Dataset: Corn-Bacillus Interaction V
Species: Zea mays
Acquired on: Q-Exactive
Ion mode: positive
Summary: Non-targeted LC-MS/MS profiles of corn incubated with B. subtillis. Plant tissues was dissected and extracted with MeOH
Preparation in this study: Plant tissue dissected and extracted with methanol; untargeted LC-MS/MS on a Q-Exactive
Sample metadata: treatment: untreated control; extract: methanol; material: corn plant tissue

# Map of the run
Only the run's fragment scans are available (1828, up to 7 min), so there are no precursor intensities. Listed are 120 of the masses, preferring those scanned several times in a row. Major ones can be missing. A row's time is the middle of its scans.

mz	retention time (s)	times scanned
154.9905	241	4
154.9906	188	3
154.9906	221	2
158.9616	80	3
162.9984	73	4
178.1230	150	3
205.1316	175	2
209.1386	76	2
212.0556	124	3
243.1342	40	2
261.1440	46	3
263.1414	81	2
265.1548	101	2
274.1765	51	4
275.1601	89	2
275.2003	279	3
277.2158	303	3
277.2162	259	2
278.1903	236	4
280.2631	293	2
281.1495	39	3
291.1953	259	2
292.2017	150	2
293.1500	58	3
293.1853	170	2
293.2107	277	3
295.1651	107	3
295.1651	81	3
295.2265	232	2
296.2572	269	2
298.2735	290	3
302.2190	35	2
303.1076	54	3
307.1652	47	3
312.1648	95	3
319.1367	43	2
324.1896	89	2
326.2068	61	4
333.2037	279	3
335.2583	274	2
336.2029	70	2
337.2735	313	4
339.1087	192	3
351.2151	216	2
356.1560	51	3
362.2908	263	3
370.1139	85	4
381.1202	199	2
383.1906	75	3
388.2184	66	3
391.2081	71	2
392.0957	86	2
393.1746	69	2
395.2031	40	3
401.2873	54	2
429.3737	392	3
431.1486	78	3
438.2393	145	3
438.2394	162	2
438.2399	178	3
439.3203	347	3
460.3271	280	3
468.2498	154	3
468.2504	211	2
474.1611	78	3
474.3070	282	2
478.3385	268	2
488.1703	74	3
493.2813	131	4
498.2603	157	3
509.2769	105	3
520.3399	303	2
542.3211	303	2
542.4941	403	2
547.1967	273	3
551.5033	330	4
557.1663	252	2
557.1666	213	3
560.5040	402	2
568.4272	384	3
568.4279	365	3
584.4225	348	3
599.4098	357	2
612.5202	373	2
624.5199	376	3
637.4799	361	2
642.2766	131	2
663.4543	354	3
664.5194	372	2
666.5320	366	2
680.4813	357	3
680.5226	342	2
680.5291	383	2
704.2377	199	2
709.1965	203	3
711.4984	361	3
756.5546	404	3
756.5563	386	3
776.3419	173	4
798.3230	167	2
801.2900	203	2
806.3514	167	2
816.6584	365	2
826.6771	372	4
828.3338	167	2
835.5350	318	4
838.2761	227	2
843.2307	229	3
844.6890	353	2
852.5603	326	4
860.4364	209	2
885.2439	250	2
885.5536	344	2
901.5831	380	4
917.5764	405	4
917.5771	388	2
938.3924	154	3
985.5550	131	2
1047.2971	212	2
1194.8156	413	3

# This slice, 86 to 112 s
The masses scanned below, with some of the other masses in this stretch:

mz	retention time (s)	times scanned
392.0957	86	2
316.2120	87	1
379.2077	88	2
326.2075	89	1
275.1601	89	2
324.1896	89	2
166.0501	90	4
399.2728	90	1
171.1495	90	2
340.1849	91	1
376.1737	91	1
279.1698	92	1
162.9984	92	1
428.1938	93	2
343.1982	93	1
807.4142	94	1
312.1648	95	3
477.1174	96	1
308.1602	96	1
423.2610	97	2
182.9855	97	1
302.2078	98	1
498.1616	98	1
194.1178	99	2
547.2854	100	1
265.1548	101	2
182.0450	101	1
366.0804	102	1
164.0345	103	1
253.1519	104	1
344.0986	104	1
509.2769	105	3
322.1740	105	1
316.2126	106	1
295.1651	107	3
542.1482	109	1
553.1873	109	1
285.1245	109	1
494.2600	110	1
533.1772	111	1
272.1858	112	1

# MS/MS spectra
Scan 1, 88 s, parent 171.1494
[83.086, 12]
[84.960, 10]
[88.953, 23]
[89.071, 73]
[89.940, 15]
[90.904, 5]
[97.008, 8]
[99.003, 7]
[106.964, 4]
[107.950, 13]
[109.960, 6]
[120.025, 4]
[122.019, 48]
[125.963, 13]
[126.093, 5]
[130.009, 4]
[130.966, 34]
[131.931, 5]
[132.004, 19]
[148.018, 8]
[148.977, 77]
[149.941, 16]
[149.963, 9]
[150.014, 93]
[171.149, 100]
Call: Tentative composition C9H19N2O+. This scan alone may not settle the call. Much of the strong signal is not assigned to this ion.

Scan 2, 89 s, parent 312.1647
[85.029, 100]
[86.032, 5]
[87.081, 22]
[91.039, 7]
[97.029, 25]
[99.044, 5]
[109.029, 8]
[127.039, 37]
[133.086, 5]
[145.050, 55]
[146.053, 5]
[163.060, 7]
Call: C12H26NO8+; most likely C12H22O8 as [M+NH4]+. No structure assigned. Estimated probability 1.00.
Peaks: 163.060 C6H11O5+ | 145.050 C6H9O4+ | 133.086 C6H13O3+ | 127.039 C6H7O3+ | 109.029 C6H5O2+ | 99.044 C5H7O2+ | 97.029 C5H5O2+ | 91.039 C3H7O3+ | 87.081 C5H11O+ | 85.029 C4H5O2+

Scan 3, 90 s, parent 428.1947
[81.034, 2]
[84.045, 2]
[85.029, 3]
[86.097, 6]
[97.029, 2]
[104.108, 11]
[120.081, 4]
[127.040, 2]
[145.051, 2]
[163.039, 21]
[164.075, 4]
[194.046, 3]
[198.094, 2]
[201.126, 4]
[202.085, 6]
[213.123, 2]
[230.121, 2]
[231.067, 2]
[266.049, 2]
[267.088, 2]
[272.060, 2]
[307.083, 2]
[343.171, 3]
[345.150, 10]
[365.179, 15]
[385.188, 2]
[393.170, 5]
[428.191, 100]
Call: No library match. Formula: undetermined. Losses from the precursor: HNCO to 385.188. By mass alone: 120.081 C8H10N+, 86.097 C5H12N+, 85.029 C4H5O2+, 84.045 C4H6NO+, 81.034 C5H5O+.

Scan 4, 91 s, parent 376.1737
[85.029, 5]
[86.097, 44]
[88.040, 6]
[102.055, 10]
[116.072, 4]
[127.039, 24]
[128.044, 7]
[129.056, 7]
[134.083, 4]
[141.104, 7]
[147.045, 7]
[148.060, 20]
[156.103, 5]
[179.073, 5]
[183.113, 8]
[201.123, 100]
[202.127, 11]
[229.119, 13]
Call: C15H26N3O8+; most likely C15H25N3O8 as [M+H]+. No structure assigned. Estimated probability 0.93.
Peaks: 229.119 C10H17N2O4+ | 201.123 C9H17N2O3+ | 183.113 C9H15N2O2+ | 148.060 C5H10NO4+ | 127.039 C6H7O3+ | 102.055 C4H8NO2+ | 88.040 C3H6NO2+ | 86.097 C5H12N+ | 85.029 C4H5O2+

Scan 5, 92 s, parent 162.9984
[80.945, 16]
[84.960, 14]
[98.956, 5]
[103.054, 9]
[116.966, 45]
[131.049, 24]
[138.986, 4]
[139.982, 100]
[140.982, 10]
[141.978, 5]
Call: Reads as inorganic or metal-containing ion. Estimated probability 0.80.

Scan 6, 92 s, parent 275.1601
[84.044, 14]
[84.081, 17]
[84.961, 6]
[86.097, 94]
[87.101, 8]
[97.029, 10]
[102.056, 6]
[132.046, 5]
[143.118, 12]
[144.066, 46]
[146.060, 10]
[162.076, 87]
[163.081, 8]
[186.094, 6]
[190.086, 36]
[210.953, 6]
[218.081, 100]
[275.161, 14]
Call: C12H23N2O5+; most likely C12H22N2O5 as [M+H]+. No structure assigned. Estimated probability 0.98. Likely class: Carboxylic acids and derivatives.
Peaks: 275.161 precursor | 190.086 C11H12NO2+ | 162.076 C6H12NO4+ | 146.060 C9H8NO+ | 144.066 C6H10NO3+ | 143.118 C7H15N2O+ | 102.056 C4H8NO2+ | 97.029 C5H5O2+ | 86.097 C5H12N+ | 84.081 C5H10N+ | 84.044 C4H6NO+

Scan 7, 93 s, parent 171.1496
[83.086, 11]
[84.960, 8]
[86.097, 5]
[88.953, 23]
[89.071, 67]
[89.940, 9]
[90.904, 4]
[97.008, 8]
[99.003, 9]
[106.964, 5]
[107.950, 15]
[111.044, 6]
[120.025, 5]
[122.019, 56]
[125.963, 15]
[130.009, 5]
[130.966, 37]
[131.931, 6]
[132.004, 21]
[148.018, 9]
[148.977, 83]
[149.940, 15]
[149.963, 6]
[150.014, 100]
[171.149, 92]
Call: Tentative composition C9H19N2O+. This spectrum alone may not be enough to confirm it. Much of the strong signal is not assigned to this ion.

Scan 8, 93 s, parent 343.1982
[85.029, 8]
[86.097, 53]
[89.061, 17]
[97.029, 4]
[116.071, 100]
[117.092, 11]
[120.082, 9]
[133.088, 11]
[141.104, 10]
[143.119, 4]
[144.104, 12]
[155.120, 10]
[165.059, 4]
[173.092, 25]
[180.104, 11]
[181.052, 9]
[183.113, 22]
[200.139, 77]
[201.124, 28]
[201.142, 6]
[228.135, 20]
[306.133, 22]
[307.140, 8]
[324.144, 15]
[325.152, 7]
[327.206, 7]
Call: C15H27N4O5+; most likely C15H26N4O5 as [M+H]+. No structure assigned. Estimated probability 0.98.
Peaks: 228.135 C10H18N3O3+ | 201.124 C9H17N2O3+ | 200.139 C9H18N3O2+ | 183.113 C9H15N2O2+ | 173.092 C7H13N2O3+ | 116.071 C5H10NO2+ | 97.029 C5H5O2+ | 89.061 C4H9O2+ | 86.097 C5H12N+ | 85.029 C4H5O2+

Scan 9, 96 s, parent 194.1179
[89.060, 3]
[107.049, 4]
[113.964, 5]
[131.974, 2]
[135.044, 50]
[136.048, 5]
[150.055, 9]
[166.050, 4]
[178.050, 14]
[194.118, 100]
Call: C11H16NO2+; most likely C11H15NO2 as [M+H]+. No structure assigned. Estimated probability 0.72.
Peaks: 194.118 precursor | 150.055 C8H8NO2+ (C3H8 lost) | 135.044 C8H7O2+ (C3H9N lost) | 107.049 C7H7O+ (C4H9NO lost)

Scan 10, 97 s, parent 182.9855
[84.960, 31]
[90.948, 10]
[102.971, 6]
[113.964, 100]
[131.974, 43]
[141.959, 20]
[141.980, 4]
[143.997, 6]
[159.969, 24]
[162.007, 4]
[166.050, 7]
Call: Reads as inorganic or metal-containing ion. Estimated probability 0.80.

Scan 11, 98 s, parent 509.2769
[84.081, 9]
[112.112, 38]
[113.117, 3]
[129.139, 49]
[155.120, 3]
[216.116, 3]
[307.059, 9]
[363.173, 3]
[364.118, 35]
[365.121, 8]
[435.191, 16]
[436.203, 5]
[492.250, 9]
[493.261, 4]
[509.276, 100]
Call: C28H37N4O5+; most likely C28H36N4O5 as [M+H]+. No structure assigned. Estimated probability 0.97.
Peaks: 509.276 precursor | 492.250 C28H34N3O5+ (NH3 lost) | 435.191 C25H27N2O5+ (C3H10N2 lost) | 364.118 C21H18NO5+ | 129.139 C7H17N2+ | 112.112 C7H14N+ | 84.081 C5H10N+

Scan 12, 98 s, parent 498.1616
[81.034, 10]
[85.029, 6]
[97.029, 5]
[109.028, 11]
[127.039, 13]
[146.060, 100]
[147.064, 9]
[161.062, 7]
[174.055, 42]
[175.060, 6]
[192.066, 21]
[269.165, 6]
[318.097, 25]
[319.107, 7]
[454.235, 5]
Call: The ion is C22H28NO12+. Estimated probability 0.99.
Peaks: 318.097 C16H16NO6+ | 192.066 C10H10NO3+ | 174.055 C10H8NO2+ | 146.060 C9H8NO+ | 127.039 C6H7O3+ | 109.028 C6H5O2+ | 97.029 C5H5O2+ | 85.029 C4H5O2+ | 81.034 C5H5O+

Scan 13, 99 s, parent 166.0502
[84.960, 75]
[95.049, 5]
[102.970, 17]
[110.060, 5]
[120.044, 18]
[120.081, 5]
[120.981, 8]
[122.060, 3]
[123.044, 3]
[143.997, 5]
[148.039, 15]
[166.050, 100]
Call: Probably not a sample metabolite as such: calcium adduct ion, CaC2H12N3O3+. Estimated probability 0.59.

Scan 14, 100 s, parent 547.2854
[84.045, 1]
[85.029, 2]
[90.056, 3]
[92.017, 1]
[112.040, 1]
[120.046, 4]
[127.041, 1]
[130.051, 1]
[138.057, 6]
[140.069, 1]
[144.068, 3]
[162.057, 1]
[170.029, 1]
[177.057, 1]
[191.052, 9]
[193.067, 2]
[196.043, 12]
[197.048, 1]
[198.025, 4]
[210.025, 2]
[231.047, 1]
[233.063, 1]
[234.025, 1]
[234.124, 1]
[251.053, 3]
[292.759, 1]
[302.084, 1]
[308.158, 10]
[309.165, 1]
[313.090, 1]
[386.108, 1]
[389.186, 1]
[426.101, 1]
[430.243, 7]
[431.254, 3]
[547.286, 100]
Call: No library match. Formula: undetermined. By mass alone: 112.040 C5H6NO2+, 85.029 C4H5O2+, 84.045 C4H6NO+.

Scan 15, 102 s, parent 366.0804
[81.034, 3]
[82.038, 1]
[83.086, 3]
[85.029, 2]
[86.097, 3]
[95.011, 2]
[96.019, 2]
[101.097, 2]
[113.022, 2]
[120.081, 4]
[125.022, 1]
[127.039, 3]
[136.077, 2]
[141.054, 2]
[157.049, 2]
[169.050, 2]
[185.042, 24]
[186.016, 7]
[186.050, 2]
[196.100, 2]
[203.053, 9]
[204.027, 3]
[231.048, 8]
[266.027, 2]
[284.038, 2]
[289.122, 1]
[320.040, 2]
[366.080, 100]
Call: [M+Na]+ of C14H17NO9; a weak lead is DIBOA + O-Hex, O=C1C(OC2OC(CO)C(O)C(O)C2O)Oc2ccccc2N1O or something close to it. Estimated probability 0.53.
Peaks: 366.080 precursor | 284.038 C9H11NNaO8+ (C5H6O lost) | 266.027 C9H9NNaO7+ | 231.048 C7H12NaO7+ | 204.027 C8H7NNaO4+ | 203.053 C6H12NaO6+ | 186.016 C8H5NNaO3+ | 185.042 C6H10NaO5+ | 169.050 C8H9O4+ | 157.049 C7H9O4+ | 141.054 C7H9O3+ | 127.039 C6H7O3+ | 125.022 C4H6NaO3+ | 120.081 C8H10N+ | 95.011 C3H4NaO2+ | 86.097 C5H12N+ | 85.029 C4H5O2+ | 83.086 C6H11+ | 81.034 C5H5O+
Possible structures for C14H17NO9 [M+Na]+ (probability): DIBOA + O-Hex, O=C1C(OC2OC(CO)C(O)C(O)C2O)Oc2ccccc2N1O 0.26 | O=C1C(O)Oc2ccccc2N1OC1OC(CO)C(O)C(O)C1O 0.05 | O=C1C(OC2OC(CO)C(O)C(O)C2O)c2ccccc2ON1O 0.04 | O=C1C(OC2C(CO)OC(O)C(O)C2O)Oc2ccccc2N1O 0.04 | something else 0.61

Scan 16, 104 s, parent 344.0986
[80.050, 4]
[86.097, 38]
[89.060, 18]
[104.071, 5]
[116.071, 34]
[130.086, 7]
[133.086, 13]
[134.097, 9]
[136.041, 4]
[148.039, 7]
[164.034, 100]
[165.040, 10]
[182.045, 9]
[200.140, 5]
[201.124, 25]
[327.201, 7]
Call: Appears at about the same time as scan 15, and the two masses fit one molecule, C14H17NO9, as [M+Na]+ there and [M+H]+ here. That would make the ion C14H18NO9+.
Peaks: 182.045 C8H8NO4+ | 164.034 C8H6NO3+ | 148.039 C8H6NO2+ | 134.097 C9H12N+ | 133.086 C6H13O3+ | 130.086 C6H12NO2+ | 116.071 C5H10NO2+ | 104.071 C4H10NO2+ | 89.060 C4H9O2+ | 86.097 C5H12N+ | 80.050 C5H6N+
Possible structures for C14H17NO9 [M+H]+ (probability): DIBOA + O-Hex, O=C1C(OC2OC(CO)C(O)C(O)C2O)Oc2ccccc2N1O 0.22 | O=C1C(OC2C(CO)OC(O)C(O)C2O)Oc2ccccc2N1O 0.07 | something else 0.71

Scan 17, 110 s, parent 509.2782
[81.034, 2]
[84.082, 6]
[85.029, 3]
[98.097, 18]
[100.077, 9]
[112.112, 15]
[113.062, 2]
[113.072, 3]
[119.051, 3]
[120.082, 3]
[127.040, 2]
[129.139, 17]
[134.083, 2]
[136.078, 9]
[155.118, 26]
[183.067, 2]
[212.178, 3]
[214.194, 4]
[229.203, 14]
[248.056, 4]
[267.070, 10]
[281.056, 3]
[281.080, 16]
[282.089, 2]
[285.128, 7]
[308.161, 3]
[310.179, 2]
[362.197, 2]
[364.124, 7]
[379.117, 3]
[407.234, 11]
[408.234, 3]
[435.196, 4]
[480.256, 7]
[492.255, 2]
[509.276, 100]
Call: Tentative composition C28H37N4O5+. This scan alone may not settle the call. Estimated probability 0.66.
Peaks: 509.276 precursor | 407.234 C25H31N2O3+ | 379.117 C20H17N3O5+• | 362.197 C20H28NO5+ | 310.179 C20H24NO2+ | 308.161 C15H22N3O4+ | 285.128 C21H17O+ | 281.056 C15H9N2O4+ | 248.056 C12H10NO5+ | 229.203 C11H25N4O+ | 183.067 C10H7N4+ | 155.118 C8H15N2O+ | 129.139 C7H17N2+ | 120.082 C8H10N+ | 112.112 C7H14N+ | 100.077 C5H10NO+ | 98.097 C6H12N+ | 85.029 C4H5O2+ | 84.082 C5H10N+ | 81.034 C5H5O+

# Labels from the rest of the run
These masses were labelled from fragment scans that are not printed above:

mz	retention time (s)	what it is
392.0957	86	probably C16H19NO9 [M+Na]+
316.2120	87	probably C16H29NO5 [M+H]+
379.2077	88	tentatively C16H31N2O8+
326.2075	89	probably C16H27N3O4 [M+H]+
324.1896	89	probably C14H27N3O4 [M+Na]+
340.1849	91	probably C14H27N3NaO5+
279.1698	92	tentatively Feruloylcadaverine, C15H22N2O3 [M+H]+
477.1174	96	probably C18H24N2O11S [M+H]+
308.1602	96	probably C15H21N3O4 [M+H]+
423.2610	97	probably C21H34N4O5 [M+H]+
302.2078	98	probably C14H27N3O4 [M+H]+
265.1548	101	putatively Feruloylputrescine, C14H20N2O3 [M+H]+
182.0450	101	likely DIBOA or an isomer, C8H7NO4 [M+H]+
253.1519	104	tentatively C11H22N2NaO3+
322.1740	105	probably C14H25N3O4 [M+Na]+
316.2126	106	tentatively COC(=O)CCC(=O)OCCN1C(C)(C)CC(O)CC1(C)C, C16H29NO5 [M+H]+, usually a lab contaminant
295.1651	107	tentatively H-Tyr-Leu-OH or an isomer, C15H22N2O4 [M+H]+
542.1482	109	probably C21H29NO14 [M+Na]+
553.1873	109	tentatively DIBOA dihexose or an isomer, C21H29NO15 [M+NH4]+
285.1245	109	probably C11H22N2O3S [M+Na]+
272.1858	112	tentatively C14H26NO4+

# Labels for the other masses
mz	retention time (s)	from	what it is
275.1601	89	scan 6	probably C12H22N2O5 [M+H]+
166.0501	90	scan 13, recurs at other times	probably a calcium adduct ion (perhaps background, or a peak's tail)
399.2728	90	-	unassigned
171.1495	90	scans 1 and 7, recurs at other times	tentatively C9H19N2O+ (the spectrum may be mixed) (perhaps background, or a peak's tail)
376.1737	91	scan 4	probably C15H25N3O8 [M+H]+
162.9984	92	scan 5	probably an inorganic or metal-containing ion
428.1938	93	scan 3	unassigned
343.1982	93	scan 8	probably C15H26N4O5 [M+H]+
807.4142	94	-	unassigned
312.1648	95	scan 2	probably C12H22O8 [M+NH4]+
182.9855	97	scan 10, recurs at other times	probably an inorganic or metal-containing ion (perhaps background, or a peak's tail)
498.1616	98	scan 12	C22H28NO12+
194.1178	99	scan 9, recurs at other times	probably C11H15NO2 [M+H]+ (perhaps background, or a peak's tail)
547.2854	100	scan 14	unassigned
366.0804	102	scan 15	tentatively DIBOA + O-Hex or an isomer, C14H17NO9 [M+Na]+
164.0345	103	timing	probably [M+H-H2O]+ of the molecule that gives 182.0450 (likely DIBOA or an isomer)
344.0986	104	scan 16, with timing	probably [M+H]+ of the molecule that gives 366.0804 (tentatively DIBOA + O-Hex or an isomer)
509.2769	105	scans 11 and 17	probably C28H36N4O5 [M+H]+
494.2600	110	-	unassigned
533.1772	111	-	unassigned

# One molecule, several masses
- At 101 s, 2 masses probably come from one molecule, likely DIBOA or an isomer (C8H7NO4): 182.0450 [M+H]+ and 164.0345 [M+H-H2O]+.
- At 102 s, 2 masses probably come from one molecule, tentatively DIBOA + O-Hex or an isomer (C14H17NO9): 366.0804 [M+Na]+ and 344.0986 [M+H]+.